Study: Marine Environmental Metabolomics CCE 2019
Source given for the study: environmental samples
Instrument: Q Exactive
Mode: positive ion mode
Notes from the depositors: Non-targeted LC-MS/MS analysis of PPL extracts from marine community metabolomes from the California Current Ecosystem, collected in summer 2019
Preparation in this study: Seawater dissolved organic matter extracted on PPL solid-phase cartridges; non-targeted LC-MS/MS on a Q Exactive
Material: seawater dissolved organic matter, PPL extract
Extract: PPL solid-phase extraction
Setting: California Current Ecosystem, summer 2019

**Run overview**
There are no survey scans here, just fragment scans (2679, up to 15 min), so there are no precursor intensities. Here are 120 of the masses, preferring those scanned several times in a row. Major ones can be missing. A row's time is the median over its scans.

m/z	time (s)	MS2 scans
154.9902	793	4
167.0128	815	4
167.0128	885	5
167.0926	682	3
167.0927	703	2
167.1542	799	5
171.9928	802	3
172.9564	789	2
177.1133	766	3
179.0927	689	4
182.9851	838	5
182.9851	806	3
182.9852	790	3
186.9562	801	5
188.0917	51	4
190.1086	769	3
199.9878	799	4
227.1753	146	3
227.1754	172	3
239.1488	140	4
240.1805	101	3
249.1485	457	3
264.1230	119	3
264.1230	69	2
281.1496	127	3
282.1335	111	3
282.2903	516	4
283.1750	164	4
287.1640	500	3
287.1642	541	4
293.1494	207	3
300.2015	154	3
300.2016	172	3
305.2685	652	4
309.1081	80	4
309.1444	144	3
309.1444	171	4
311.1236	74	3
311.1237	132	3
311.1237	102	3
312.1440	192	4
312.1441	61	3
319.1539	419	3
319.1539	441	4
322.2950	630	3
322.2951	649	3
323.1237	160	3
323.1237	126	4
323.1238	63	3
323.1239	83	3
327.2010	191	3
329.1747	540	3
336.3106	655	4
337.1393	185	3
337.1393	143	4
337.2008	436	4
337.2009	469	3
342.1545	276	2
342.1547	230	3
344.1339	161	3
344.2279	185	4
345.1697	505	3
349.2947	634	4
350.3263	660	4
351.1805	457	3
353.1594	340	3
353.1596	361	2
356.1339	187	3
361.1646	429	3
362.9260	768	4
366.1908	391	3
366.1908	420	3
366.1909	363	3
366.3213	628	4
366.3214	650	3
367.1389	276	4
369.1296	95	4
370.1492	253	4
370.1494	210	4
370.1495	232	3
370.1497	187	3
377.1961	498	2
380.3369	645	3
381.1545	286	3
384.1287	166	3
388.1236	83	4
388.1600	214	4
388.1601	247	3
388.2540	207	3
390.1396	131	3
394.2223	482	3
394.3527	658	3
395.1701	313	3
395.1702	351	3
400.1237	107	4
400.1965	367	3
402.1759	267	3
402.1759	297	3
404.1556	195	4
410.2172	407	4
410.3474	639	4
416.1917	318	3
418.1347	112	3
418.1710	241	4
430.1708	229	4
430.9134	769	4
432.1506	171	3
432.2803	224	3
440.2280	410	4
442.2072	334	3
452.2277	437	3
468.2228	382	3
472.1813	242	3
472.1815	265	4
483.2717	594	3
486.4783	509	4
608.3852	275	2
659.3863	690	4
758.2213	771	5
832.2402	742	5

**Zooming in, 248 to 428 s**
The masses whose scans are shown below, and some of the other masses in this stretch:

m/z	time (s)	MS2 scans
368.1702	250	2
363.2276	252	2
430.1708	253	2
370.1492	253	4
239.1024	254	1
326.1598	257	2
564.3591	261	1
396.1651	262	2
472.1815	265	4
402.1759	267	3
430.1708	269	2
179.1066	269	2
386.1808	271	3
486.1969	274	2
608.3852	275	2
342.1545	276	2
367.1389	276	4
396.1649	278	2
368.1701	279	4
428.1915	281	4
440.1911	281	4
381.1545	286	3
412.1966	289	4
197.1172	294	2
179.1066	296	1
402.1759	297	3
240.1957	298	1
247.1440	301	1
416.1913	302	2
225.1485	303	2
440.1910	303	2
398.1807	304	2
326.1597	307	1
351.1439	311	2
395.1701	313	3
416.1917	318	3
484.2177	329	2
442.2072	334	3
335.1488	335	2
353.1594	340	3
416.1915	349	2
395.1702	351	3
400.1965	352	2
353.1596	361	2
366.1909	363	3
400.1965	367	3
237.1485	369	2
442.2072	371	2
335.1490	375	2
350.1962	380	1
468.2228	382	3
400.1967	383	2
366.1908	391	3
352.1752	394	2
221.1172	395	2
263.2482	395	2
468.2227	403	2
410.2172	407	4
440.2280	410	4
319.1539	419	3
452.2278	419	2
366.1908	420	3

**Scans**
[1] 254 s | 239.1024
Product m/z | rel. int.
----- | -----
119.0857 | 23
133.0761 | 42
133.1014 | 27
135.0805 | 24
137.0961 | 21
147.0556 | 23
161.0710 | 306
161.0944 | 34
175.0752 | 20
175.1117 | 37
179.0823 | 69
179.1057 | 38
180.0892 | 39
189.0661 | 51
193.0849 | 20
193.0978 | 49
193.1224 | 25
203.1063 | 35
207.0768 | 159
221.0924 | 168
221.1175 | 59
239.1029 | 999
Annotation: Ion C11H15N2O4+, likely [M+H]+ of C11H14N2O4; structure open.
Fragment ions:
239.1029: C11H15N2O4+ precursor
221.0924: C11H13N2O3+ (H2O lost)
207.0768: C10H11N2O3+ (CH4O lost)
193.0978: C10H13N2O2+ (CH2O2 lost)
189.0661: C10H9N2O2+
180.0892: C9H12N2O2+•
179.0823: C9H11N2O2+ (C2H4O2 lost)
161.0710: C9H9N2O+ (C2H6O3 lost)
147.0556: C8H7N2O+ (C3H8O3 lost)
137.0961: C9H13O+ (C2H2N2O3 lost)
135.0805: C9H11O+ (C2H4N2O3 lost)
133.1014: C10H13+ (CH2N2O4 lost)
133.0761: C8H9N2+ (C3H6O4 lost)
119.0857: C9H11+ (C2H4N2O4 lost)
Possible structures for C11H14N2O4 [M+H]+ (probability):
3-[5-(3-methoxy-3-oxopropyl)pyrazin-2-yl]propanoic acid, COC(=O)CCc1cnc(CCC(=O)O)cn1, p=0.17
not listed, p=0.83

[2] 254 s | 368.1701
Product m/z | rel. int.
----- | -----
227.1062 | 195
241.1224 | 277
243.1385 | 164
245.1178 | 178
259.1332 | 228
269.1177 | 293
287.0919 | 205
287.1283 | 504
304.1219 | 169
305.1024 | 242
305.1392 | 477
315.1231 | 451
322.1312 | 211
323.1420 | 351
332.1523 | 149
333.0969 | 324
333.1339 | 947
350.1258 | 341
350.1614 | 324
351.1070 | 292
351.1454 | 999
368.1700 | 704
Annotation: Ion formula C18H26NO7+; adduct and structure open.
Fragment ions:
368.1700: C18H26NO7+ precursor
351.1454: C18H23O7+ (NH3 lost)
350.1614: C18H24NO6+ (H2O lost)
333.1339: C18H21O6+ (H2O + NH3 lost)
315.1231: C18H19O5+ (2 H2O + NH3 lost)
305.1392: C17H21O5+ (CH5NO2 lost)
305.1024: C16H17O6+
287.1283: C17H19O4+
287.0919: C16H15O5+
269.1177: C17H17O3+
259.1332: C16H19O3+ (C2H7NO4 lost)
245.1178: C15H17O3+ (C3H9NO4 lost)
243.1385: C16H19O2+ (C2H7NO5 lost)
241.1224: C16H17O2+

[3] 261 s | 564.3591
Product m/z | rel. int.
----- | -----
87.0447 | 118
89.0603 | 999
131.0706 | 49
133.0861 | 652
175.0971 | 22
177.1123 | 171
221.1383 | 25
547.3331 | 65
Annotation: dodecaethylene glycol, C24H50O13, [M+NH4]+, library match (level 2). SMILES OCCOCCOCCOCCOCCOCCOCCOCCOCCOCCOCCOCCO.
Fragment ions:
547.3331: C24H51O13+ (NH3 lost)
221.1383: C10H21O5+ (*CCOCCOCCOCCOCCO)
177.1123: C8H17O4+ (*CCOCCOCCOCCO)
175.0971: C8H15O4+
133.0861: C6H13O3+ (*CCOCCOCCO)
131.0706: C6H11O3+
89.0603: C4H9O2+ (*CCOCCO)
87.0447: C4H7O2+

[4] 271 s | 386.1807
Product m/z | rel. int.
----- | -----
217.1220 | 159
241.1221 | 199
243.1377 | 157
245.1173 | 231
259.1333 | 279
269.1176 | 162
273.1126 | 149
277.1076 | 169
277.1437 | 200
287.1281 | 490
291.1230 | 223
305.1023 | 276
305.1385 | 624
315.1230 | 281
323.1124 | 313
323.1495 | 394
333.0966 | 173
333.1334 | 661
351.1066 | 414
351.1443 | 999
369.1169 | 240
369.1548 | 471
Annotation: Ion C18H28NO8+, likely [M+NH4]+ of C18H24O8; structure open.
Fragment ions:
369.1548: C18H25O8+ (NH3 lost)
351.1443: C18H23O7+ (H2O + NH3 lost)
333.1334: C18H21O6+ (2 H2O + NH3 lost)
323.1495: C17H23O6+ (CH5NO2 lost)
315.1230: C18H19O5+
305.1385: C17H21O5+
305.1023: C16H17O6+
291.1230: C16H19O5+
287.1281: C17H19O4+
277.1437: C16H21O4+ (C2H7NO4 lost)
277.1076: C15H17O5+
273.1126: C16H17O4+
269.1176: C17H17O3+
259.1333: C16H19O3+
245.1173: C15H17O3+

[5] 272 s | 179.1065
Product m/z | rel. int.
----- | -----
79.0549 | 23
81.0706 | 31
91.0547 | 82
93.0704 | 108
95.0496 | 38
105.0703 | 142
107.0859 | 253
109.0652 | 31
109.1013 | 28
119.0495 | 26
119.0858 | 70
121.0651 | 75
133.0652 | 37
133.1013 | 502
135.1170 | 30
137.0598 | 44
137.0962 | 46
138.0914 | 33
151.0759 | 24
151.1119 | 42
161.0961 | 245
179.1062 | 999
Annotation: Ion formula C11H15O2+; adduct and structure open.
Fragment ions:
179.1062: C11H15O2+ precursor
161.0961: C11H13O+ (H2O lost)
151.1119: C10H15O+ (CO lost)
151.0759: C9H11O2+ (C2H4 lost)
137.0962: C9H13O+ (C2H2O lost)
137.0598: C8H9O2+ (C3H6 lost)
135.1170: C10H15+ (CO2 lost)
133.1013: C10H13+ (CH2O2 lost)
133.0652: C9H9O+ (C2H6O lost)
121.0651: C8H9O+ (C3H6O lost)
119.0858: C9H11+ (C2H4O2 lost)
119.0495: C8H7O+ (C3H8O lost)
109.1013: C8H13+ (C3H2O2 lost)
109.0652: C7H9O+ (C4H6O lost)
107.0859: C8H11+ (C3H4O2 lost)
105.0703: C8H9+ (C3H6O2 lost)
95.0496: C6H7O+ (C5H8O lost)
93.0704: C7H9+ (C4H6O2 lost)
91.0547: C7H7+ (C4H8O2 lost)
81.0706: C6H9+ (C5H6O2 lost)
79.0549: C6H7+ (C5H8O2 lost)

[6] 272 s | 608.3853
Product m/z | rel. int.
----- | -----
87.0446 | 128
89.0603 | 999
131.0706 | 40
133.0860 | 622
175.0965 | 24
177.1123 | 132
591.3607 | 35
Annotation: Formula C26H54O14, ion [M+NH4]+. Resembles HO-PEG13-OH (OCCOCCOCCOCCOCCOCCOCCOCCOCCOCCOCCOCCOCCO) but not peak for peak; possibly an isomer.
Fragment ions:
177.1123: C8H17O4+
133.0860: C6H13O3+
89.0603: C4H9O2+
87.0446: C4H7O2+

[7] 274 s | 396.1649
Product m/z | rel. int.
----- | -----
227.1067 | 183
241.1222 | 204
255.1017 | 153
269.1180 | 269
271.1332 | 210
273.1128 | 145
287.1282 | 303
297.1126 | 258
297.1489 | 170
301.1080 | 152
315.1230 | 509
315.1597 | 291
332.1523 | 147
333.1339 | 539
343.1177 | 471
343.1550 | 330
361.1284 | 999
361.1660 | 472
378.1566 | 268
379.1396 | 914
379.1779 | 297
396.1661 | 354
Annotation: Ion formula C19H26NO8+; adduct and structure open.
Fragment ions:
396.1661: C19H26NO8+ precursor
379.1396: C19H23O8+ (NH3 lost)
378.1566: C19H24NO7+ (H2O lost)
361.1284: C19H21O7+ (H2O + NH3 lost)
333.1339: C18H21O6+ (CH5NO2 lost)
315.1230: C18H19O5+
301.1080: C17H17O5+
297.1126: C18H17O4+
287.1282: C17H19O4+ (C2H7NO4 lost)
273.1128: C16H17O4+ (C3H9NO4 lost)
271.1332: C17H19O3+ (C2H7NO5 lost)
269.1180: C17H17O3+
255.1017: C16H15O3+
241.1222: C16H17O2+ (C3H9NO6 lost)
227.1067: C15H15O2+ (C4H11NO6 lost)

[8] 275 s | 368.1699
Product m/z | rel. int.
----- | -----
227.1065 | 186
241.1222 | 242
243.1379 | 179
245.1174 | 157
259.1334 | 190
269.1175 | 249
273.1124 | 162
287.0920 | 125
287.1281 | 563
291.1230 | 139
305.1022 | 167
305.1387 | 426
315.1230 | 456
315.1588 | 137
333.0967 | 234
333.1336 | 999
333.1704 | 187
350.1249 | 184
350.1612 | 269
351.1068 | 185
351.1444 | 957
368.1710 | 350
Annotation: Ion formula C18H26NO7+; adduct and structure open.
Fragment ions:
368.1710: C18H26NO7+ precursor
351.1444: C18H23O7+ (NH3 lost)
350.1612: C18H24NO6+ (H2O lost)
333.1336: C18H21O6+ (H2O + NH3 lost)
315.1230: C18H19O5+ (2 H2O + NH3 lost)
305.1387: C17H21O5+ (CH5NO2 lost)
305.1022: C16H17O6+
291.1230: C16H19O5+ (C2H7NO2 lost)
287.1281: C17H19O4+
287.0920: C16H15O5+
273.1124: C16H17O4+
269.1175: C17H17O3+
259.1334: C16H19O3+ (C2H7NO4 lost)
245.1174: C15H17O3+ (C3H9NO4 lost)
243.1379: C16H19O2+ (C2H7NO5 lost)
241.1222: C16H17O2+
227.1065: C15H15O2+

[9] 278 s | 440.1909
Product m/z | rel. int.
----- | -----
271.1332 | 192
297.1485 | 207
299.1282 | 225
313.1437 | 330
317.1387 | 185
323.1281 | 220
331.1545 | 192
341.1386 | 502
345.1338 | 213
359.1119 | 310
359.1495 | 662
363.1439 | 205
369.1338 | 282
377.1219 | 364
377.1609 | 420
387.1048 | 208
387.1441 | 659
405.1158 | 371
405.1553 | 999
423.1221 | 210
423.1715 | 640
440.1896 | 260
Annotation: Ion C21H30NO9+, likely [M+NH4]+ of C21H26O9; structure open.
Fragment ions:
440.1896: C21H30NO9+ precursor
405.1553: C21H25O8+ (H2O + NH3 lost)
387.1441: C21H23O7+ (2 H2O + NH3 lost)
377.1609: C20H25O7+ (CH5NO2 lost)
369.1338: C21H21O6+
359.1495: C20H23O6+
345.1338: C19H21O6+
341.1386: C20H21O5+
331.1545: C19H23O5+ (C2H7NO4 lost)
323.1281: C20H19O4+
317.1387: C18H21O5+ (C3H9NO4 lost)
313.1437: C19H21O4+
299.1282: C18H19O4+
271.1332: C17H19O3+ (C4H11NO6 lost)

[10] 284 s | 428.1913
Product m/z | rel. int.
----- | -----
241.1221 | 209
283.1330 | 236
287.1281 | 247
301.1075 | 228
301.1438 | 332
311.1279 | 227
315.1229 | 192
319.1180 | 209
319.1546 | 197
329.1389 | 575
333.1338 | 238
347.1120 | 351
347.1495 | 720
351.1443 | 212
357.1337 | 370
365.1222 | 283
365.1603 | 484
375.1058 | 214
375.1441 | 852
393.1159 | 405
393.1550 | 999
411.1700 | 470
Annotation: Ion C20H30NO9+, likely [M+NH4]+ of C20H26O9; structure open.
Fragment ions:
393.1550: C20H25O8+ (H2O + NH3 lost)
375.1441: C20H23O7+ (2 H2O + NH3 lost)
365.1603: C19H25O7+ (CH5NO2 lost)
357.1337: C20H21O6+
351.1443: C18H23O7+ (C2H7NO2 lost)
347.1495: C19H23O6+
333.1338: C18H21O6+
329.1389: C19H21O5+
319.1546: C18H23O5+ (C2H7NO4 lost)
319.1180: C17H19O6+
315.1229: C18H19O5+
311.1279: C19H19O4+
301.1438: C18H21O4+
301.1075: C17H17O5+
287.1281: C17H19O4+
283.1330: C18H19O3+

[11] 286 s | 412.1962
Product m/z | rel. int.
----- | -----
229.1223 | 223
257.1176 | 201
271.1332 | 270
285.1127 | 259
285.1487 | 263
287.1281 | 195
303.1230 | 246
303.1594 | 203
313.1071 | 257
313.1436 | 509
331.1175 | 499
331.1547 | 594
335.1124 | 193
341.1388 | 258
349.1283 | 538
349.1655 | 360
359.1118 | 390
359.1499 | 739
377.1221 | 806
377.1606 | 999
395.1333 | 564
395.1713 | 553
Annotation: Ion C20H30NO8+, likely [M+NH4]+ of C20H26O8; structure open.
Fragment ions:
395.1713: C20H27O8+ (NH3 lost)
377.1606: C20H25O7+ (H2O + NH3 lost)
359.1499: C20H23O6+ (2 H2O + NH3 lost)
349.1655: C19H25O6+ (CH5NO2 lost)
341.1388: C20H21O5+
331.1547: C19H23O5+
313.1436: C19H21O4+
313.1071: C18H17O5+
303.1594: C18H23O4+ (C2H7NO4 lost)
303.1230: C17H19O5+
287.1281: C17H19O4+
285.1487: C18H21O3+
285.1127: C17H17O4+
271.1332: C17H19O3+
229.1223: C15H17O2+ (C5H13NO6 lost)

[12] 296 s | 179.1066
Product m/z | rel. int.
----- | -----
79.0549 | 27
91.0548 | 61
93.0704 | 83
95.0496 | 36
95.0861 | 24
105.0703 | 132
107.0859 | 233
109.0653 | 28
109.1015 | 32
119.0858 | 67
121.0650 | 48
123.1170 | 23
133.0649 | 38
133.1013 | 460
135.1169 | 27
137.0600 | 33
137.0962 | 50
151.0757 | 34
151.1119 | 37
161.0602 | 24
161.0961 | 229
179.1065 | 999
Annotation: Ion formula C11H15O2+; adduct and structure open.
Fragment ions:
179.1065: C11H15O2+ precursor
161.0961: C11H13O+ (H2O lost)
151.1119: C10H15O+ (CO lost)
151.0757: C9H11O2+ (C2H4 lost)
137.0962: C9H13O+ (C2H2O lost)
137.0600: C8H9O2+ (C3H6 lost)
135.1169: C10H15+ (CO2 lost)
133.1013: C10H13+ (CH2O2 lost)
133.0649: C9H9O+ (C2H6O lost)
123.1170: C9H15+ (C2O2 lost)
121.0650: C8H9O+ (C3H6O lost)
119.0858: C9H11+ (C2H4O2 lost)
109.1015: C8H13+ (C3H2O2 lost)
109.0653: C7H9O+ (C4H6O lost)
107.0859: C8H11+ (C3H4O2 lost)
105.0703: C8H9+ (C3H6O2 lost)
95.0861: C7H11+ (C4H4O2 lost)
95.0496: C6H7O+ (C5H8O lost)
93.0704: C7H9+ (C4H6O2 lost)
91.0548: C7H7+ (C4H8O2 lost)
79.0549: C6H7+ (C5H8O2 lost)

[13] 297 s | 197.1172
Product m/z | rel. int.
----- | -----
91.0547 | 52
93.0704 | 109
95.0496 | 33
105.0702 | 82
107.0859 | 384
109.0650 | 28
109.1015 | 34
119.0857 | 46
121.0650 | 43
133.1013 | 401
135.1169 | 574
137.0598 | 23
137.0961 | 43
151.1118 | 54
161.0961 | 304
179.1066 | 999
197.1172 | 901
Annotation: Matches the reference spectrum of Loliolide. Formula C11H16O3, ion [M+H]+, structure CC1(C)CC(O)CC2(C)OC(=O)C=C12.
Fragment ions:
197.1172: C11H17O3+ precursor
179.1066: C11H15O2+ (H2O lost)
161.0961: C11H13O+ (2 H2O lost)
151.1118: C10H15O+ (CH2O2 lost)
137.0961: C9H13O+ (C2H4O2 lost)
137.0598: C8H9O2+ (C3H8O lost)
135.1169: C10H15+ (CH2O3 lost)
133.1013: C10H13+ (CH2O2 + H2O lost)
121.0650: C8H9O+ (C3H8O2 lost)
119.0857: C9H11+ (C2H6O3 lost)
109.1015: C8H13+ (C3H4O3 lost)
109.0650: C7H9O+ (C4H8O2 lost)
107.0859: C8H11+ (C3H6O3 lost)
105.0702: C8H9+ (C3H8O3 lost)
95.0496: C6H7O+ (C5H10O2 lost)
93.0704: C7H9+ (C4H8O3 lost)
91.0547: C7H7+ (C4H10O3 lost)

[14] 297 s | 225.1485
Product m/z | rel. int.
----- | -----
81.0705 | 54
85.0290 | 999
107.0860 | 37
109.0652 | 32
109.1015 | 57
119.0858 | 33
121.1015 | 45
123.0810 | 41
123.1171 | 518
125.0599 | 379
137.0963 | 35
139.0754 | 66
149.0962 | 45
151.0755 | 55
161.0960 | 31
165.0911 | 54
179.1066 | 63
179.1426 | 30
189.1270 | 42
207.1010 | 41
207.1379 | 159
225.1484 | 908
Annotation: Ion formula C13H21O3+; adduct and structure open.
Fragment ions:
225.1484: C13H21O3+ precursor
207.1379: C13H19O2+ (H2O lost)
179.1066: C11H15O2+ (C2H6O lost)
165.0911: C10H13O2+ (C3H8O lost)
151.0755: C9H11O2+ (C4H10O lost)
149.0962: C10H13O+ (C3H8O2 lost)
139.0754: C8H11O2+ (C5H10O lost)
125.0599: C7H9O2+ (C6H12O lost)
123.1171: C9H15+ (C4H6O3 lost)
123.0810: C8H11O+ (C5H10O2 lost)
121.1015: C9H13+ (C4H8O3 lost)
109.1015: C8H13+ (C5H8O3 lost)
85.0290: C4H5O2+ (C9H16O lost)
81.0705: C6H9+ (C7H12O3 lost)

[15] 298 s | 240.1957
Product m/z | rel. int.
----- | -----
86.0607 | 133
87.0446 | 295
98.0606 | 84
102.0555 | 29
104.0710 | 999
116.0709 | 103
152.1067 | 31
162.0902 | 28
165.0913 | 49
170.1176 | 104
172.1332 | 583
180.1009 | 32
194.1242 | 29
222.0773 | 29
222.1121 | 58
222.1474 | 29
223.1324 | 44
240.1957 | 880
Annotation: Ion C14H26NO2+, likely [M+H]+ of C14H25NO2; structure open.
Fragment ions:
240.1957: C14H26NO2+ precursor
172.1332: C9H18NO2+ (C5H8 lost)
170.1176: C9H16NO2+ (C5H10 lost)
116.0709: C5H10NO2+ (C9H16 lost)
104.0710: C4H10NO2+ (C10H16 lost)
98.0606: C5H8NO+ (C9H18O lost)
87.0446: C4H7O2+ (C10H19N lost)
86.0607: C4H8NO+ (C10H18O lost)
Possible structures for C14H25NO2 [M+H]+ (probability):
CC(C)=CCN(CC=C(C)C)CCCC(=O)O (in silico), p=0.11
not listed, p=0.89

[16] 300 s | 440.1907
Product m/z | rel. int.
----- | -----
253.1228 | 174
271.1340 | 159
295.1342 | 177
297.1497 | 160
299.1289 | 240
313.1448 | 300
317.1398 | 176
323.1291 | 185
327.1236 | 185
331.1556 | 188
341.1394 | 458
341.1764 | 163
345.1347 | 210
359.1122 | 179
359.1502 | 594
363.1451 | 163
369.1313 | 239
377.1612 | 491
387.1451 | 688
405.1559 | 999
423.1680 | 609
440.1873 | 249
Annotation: Ion C21H30NO9+, likely [M+NH4]+ of C21H26O9; structure open.
Fragment ions:
405.1559: C21H25O8+ (H2O + NH3 lost)
387.1451: C21H23O7+ (2 H2O + NH3 lost)
377.1612: C20H25O7+ (CH5NO2 lost)
363.1451: C19H23O7+ (C2H7NO2 lost)
359.1502: C20H23O6+
345.1347: C19H21O6+
341.1394: C20H21O5+
331.1556: C19H23O5+ (C2H7NO4 lost)
327.1236: C19H19O5+
323.1291: C20H19O4+
317.1398: C18H21O5+ (C3H9NO4 lost)
313.1448: C19H21O4+
299.1289: C18H19O4+
297.1497: C19H21O3+
295.1342: C19H19O3+
271.1340: C17H19O3+ (C4H11NO6 lost)

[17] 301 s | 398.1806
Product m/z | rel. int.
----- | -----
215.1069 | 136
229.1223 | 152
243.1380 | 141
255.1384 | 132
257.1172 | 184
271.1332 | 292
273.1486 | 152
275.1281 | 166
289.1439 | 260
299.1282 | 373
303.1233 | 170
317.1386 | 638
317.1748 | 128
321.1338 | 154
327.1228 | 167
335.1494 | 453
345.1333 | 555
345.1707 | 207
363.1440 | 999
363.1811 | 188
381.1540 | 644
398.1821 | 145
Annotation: Ion C19H28NO8+, likely [M+NH4]+ of C19H24O8; structure open.
Fragment ions:
398.1821: C19H28NO8+ precursor
363.1440: C19H23O7+ (H2O + NH3 lost)
335.1494: C18H23O6+ (CH5NO2 lost)
321.1338: C17H21O6+ (C2H7NO2 lost)
317.1386: C18H21O5+
303.1233: C17H19O5+
299.1282: C18H19O4+
289.1439: C17H21O4+ (C2H7NO4 lost)
275.1281: C16H19O4+ (C3H9NO4 lost)
273.1486: C17H21O3+ (C2H7NO5 lost)
271.1332: C17H19O3+
257.1172: C16H17O3+
255.1384: C17H19O2+
243.1380: C16H19O2+ (C3H9NO6 lost)
229.1223: C15H17O2+ (C4H11NO6 lost)
215.1069: C14H15O2+ (C5H13NO6 lost)

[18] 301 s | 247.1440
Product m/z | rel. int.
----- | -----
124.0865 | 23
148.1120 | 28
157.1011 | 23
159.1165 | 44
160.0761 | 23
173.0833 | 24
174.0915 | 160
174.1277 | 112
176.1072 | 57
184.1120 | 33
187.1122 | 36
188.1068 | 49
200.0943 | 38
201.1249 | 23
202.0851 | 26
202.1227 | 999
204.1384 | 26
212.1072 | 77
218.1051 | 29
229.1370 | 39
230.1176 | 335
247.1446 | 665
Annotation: Ion formula C14H19N2O2+; adduct and structure open.
Fragment ions:
247.1446: C14H19N2O2+ precursor
230.1176: C14H16NO2+ (NH3 lost)
212.1072: C14H14NO+ (H2O + NH3 lost)
202.1227: C13H16NO+ (CH3NO lost)
188.1068: C12H14NO+ (C2H5NO lost)
176.1072: C11H14NO+ (C3H5NO lost)
174.1277: C12H16N+ (C2H3NO2 lost)
174.0915: C11H12NO+ (C3H7NO lost)
159.1165: C12H15+ (C2H4N2O2 lost)

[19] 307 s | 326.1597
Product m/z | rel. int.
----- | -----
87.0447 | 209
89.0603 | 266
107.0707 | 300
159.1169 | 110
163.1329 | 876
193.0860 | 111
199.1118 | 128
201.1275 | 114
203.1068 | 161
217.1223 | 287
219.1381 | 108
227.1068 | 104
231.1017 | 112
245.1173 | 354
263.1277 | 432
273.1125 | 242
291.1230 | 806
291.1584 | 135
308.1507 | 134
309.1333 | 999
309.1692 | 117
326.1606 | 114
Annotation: Ion C16H24NO6+, likely [M+NH4]+ of C16H20O6; structure open.
Fragment ions:
326.1606: C16H24NO6+ precursor
309.1333: C16H21O6+ (NH3 lost)
308.1507: C16H22NO5+ (H2O lost)
291.1230: C16H19O5+ (H2O + NH3 lost)
273.1125: C16H17O4+ (2 H2O + NH3 lost)
263.1277: C15H19O4+ (CH5NO2 lost)
245.1173: C15H17O3+
231.1017: C14H15O3+
227.1068: C15H15O2+
219.1381: C14H19O2+ (C2H5NO4 lost)
217.1223: C14H17O2+ (C2H7NO4 lost)
203.1068: C13H15O2+ (C3H9NO4 lost)
201.1275: C14H17O+ (C2H7NO5 lost)
199.1118: C14H15O+
193.0860: C11H13O3+ (C5H11NO3 lost)
163.1329: C8H19O3+ (C8H5NO3 lost)
159.1169: C12H15+ (C4H9NO6 lost)
107.0707: C4H11O3+
89.0603: C4H9O2+
87.0447: C4H7O2+

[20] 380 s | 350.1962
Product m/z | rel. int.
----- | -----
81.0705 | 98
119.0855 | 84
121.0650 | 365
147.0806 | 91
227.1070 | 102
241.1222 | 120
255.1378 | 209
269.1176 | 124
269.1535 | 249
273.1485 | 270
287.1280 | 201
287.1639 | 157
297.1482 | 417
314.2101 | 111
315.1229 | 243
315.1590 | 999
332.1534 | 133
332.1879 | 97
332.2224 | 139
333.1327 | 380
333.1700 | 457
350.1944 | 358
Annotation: Ion C19H28NO5+, likely [M+NH4]+ of C19H24O5; structure open.

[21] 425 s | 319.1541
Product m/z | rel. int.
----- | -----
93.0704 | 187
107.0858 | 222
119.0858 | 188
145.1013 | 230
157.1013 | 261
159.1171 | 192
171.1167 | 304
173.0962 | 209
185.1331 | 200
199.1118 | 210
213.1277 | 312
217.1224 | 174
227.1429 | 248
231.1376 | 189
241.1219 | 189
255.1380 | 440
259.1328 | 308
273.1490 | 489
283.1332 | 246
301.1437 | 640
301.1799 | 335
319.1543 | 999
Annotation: Ion formula C18H23O5+; adduct and structure open. Possibly formed in the source.
Fragment ions:
319.1543: C18H23O5+ precursor
301.1437: C18H21O4+ (H2O lost)
283.1332: C18H19O3+ (2 H2O lost)
273.1490: C17H21O3+ (CH2O2 lost)
259.1328: C16H19O3+ (C2H4O2 lost)
255.1380: C17H19O2+ (CH2O2 + H2O lost)
227.1429: C16H19O+ (C2H4O4 lost)
217.1224: C14H17O2+ (C4H6O3 lost)
213.1277: C15H17O+ (C3H6O4 lost)
199.1118: C14H15O+ (C4H8O4 lost)
185.1331: C14H17+ (C4H6O5 lost)
173.0962: C12H13O+ (C6H10O4 lost)
171.1167: C13H15+ (C5H8O5 lost)
159.1171: C12H15+ (C6H8O5 lost)
157.1013: C12H13+ (C6H10O5 lost)
119.0858: C9H11+
107.0858: C8H11+
93.0704: C7H9+

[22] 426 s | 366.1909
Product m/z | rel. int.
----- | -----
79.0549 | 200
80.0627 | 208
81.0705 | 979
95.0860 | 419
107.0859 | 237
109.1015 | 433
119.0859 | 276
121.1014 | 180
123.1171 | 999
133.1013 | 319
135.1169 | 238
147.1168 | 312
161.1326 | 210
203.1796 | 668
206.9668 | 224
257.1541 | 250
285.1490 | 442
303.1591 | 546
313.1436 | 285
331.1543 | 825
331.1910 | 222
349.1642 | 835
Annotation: Ion C19H28NO6+, likely [M+NH4]+ of C19H24O6; structure open.
Fragment ions:
331.1543: C19H23O5+ (H2O + NH3 lost)
313.1436: C19H21O4+ (2 H2O + NH3 lost)
303.1591: C18H23O4+ (CH5NO2 lost)
285.1490: C18H21O3+
257.1541: C17H21O2+ (C2H7NO4 lost)
203.1796: C15H23+ (C4H5NO6 lost)
161.1326: C12H17+
147.1168: C11H15+
135.1169: C10H15+
133.1013: C10H13+
123.1171: C9H15+
121.1014: C9H13+
119.0859: C9H11+
109.1015: C8H13+
107.0859: C8H11+
95.0860: C7H11+
81.0705: C6H9+
79.0549: C6H7+

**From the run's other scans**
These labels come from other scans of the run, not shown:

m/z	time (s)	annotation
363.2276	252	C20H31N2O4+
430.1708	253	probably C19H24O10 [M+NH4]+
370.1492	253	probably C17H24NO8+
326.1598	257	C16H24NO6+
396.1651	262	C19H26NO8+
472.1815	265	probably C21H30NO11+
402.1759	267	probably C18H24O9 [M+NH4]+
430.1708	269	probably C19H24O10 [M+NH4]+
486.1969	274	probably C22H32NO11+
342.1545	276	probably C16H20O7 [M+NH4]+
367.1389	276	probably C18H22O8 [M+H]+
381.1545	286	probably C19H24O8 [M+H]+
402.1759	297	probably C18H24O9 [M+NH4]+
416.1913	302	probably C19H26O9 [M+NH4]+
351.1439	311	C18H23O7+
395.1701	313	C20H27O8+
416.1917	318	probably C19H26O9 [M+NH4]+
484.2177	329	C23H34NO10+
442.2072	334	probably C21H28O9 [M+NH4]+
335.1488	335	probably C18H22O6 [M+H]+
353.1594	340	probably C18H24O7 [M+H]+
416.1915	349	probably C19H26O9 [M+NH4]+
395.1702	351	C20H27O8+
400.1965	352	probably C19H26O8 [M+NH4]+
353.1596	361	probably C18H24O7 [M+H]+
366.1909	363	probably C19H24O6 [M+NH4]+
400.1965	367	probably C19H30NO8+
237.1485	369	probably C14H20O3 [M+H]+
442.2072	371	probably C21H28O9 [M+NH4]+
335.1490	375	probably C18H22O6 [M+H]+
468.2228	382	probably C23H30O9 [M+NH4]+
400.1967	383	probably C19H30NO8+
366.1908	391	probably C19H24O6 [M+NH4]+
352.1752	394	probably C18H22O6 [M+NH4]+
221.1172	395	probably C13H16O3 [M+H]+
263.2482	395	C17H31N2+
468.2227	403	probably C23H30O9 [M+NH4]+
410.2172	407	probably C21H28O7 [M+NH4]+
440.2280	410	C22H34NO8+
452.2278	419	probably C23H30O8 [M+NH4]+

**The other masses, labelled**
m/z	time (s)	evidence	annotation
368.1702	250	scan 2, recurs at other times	C18H26NO7+ (perhaps background, or a peak's tail)
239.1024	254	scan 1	probably C11H14N2O4 [M+H]+
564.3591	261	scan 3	putatively dodecaethylene glycol, C24H50O13 [M+NH4]+, usually a lab contaminant
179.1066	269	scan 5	C11H15O2+
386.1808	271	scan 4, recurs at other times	probably C18H24O8 [M+NH4]+ (perhaps background, or a peak's tail)
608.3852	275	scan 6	tentatively HO-PEG13-OH or an isomer, C26H54O14 [M+NH4]+, usually a lab contaminant
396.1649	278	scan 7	C19H26NO8+
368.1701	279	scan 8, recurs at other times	C18H26NO7+ (perhaps background, or a peak's tail)
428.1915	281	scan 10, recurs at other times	probably C20H26O9 [M+NH4]+ (perhaps background, or a peak's tail)
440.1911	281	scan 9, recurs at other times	probably C21H26O9 [M+NH4]+ (perhaps background, or a peak's tail)
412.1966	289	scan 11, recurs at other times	probably C20H26O8 [M+NH4]+ (perhaps background, or a peak's tail)
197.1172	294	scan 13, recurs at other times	putatively Loliolide, C11H16O3 [M+H]+ (perhaps background, or a peak's tail)
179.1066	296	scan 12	C11H15O2+
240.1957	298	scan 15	probably C14H25NO2 [M+H]+
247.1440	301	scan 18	C14H19N2O2+
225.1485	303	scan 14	C13H21O3+
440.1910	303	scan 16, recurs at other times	probably C21H26O9 [M+NH4]+ (perhaps background, or a peak's tail)
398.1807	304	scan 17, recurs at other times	probably C19H24O8 [M+NH4]+ (perhaps background, or a peak's tail)
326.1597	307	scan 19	probably C16H20O6 [M+NH4]+
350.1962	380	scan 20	probably C19H24O5 [M+NH4]+
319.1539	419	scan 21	C18H23O5+
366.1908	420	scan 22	probably C19H24O6 [M+NH4]+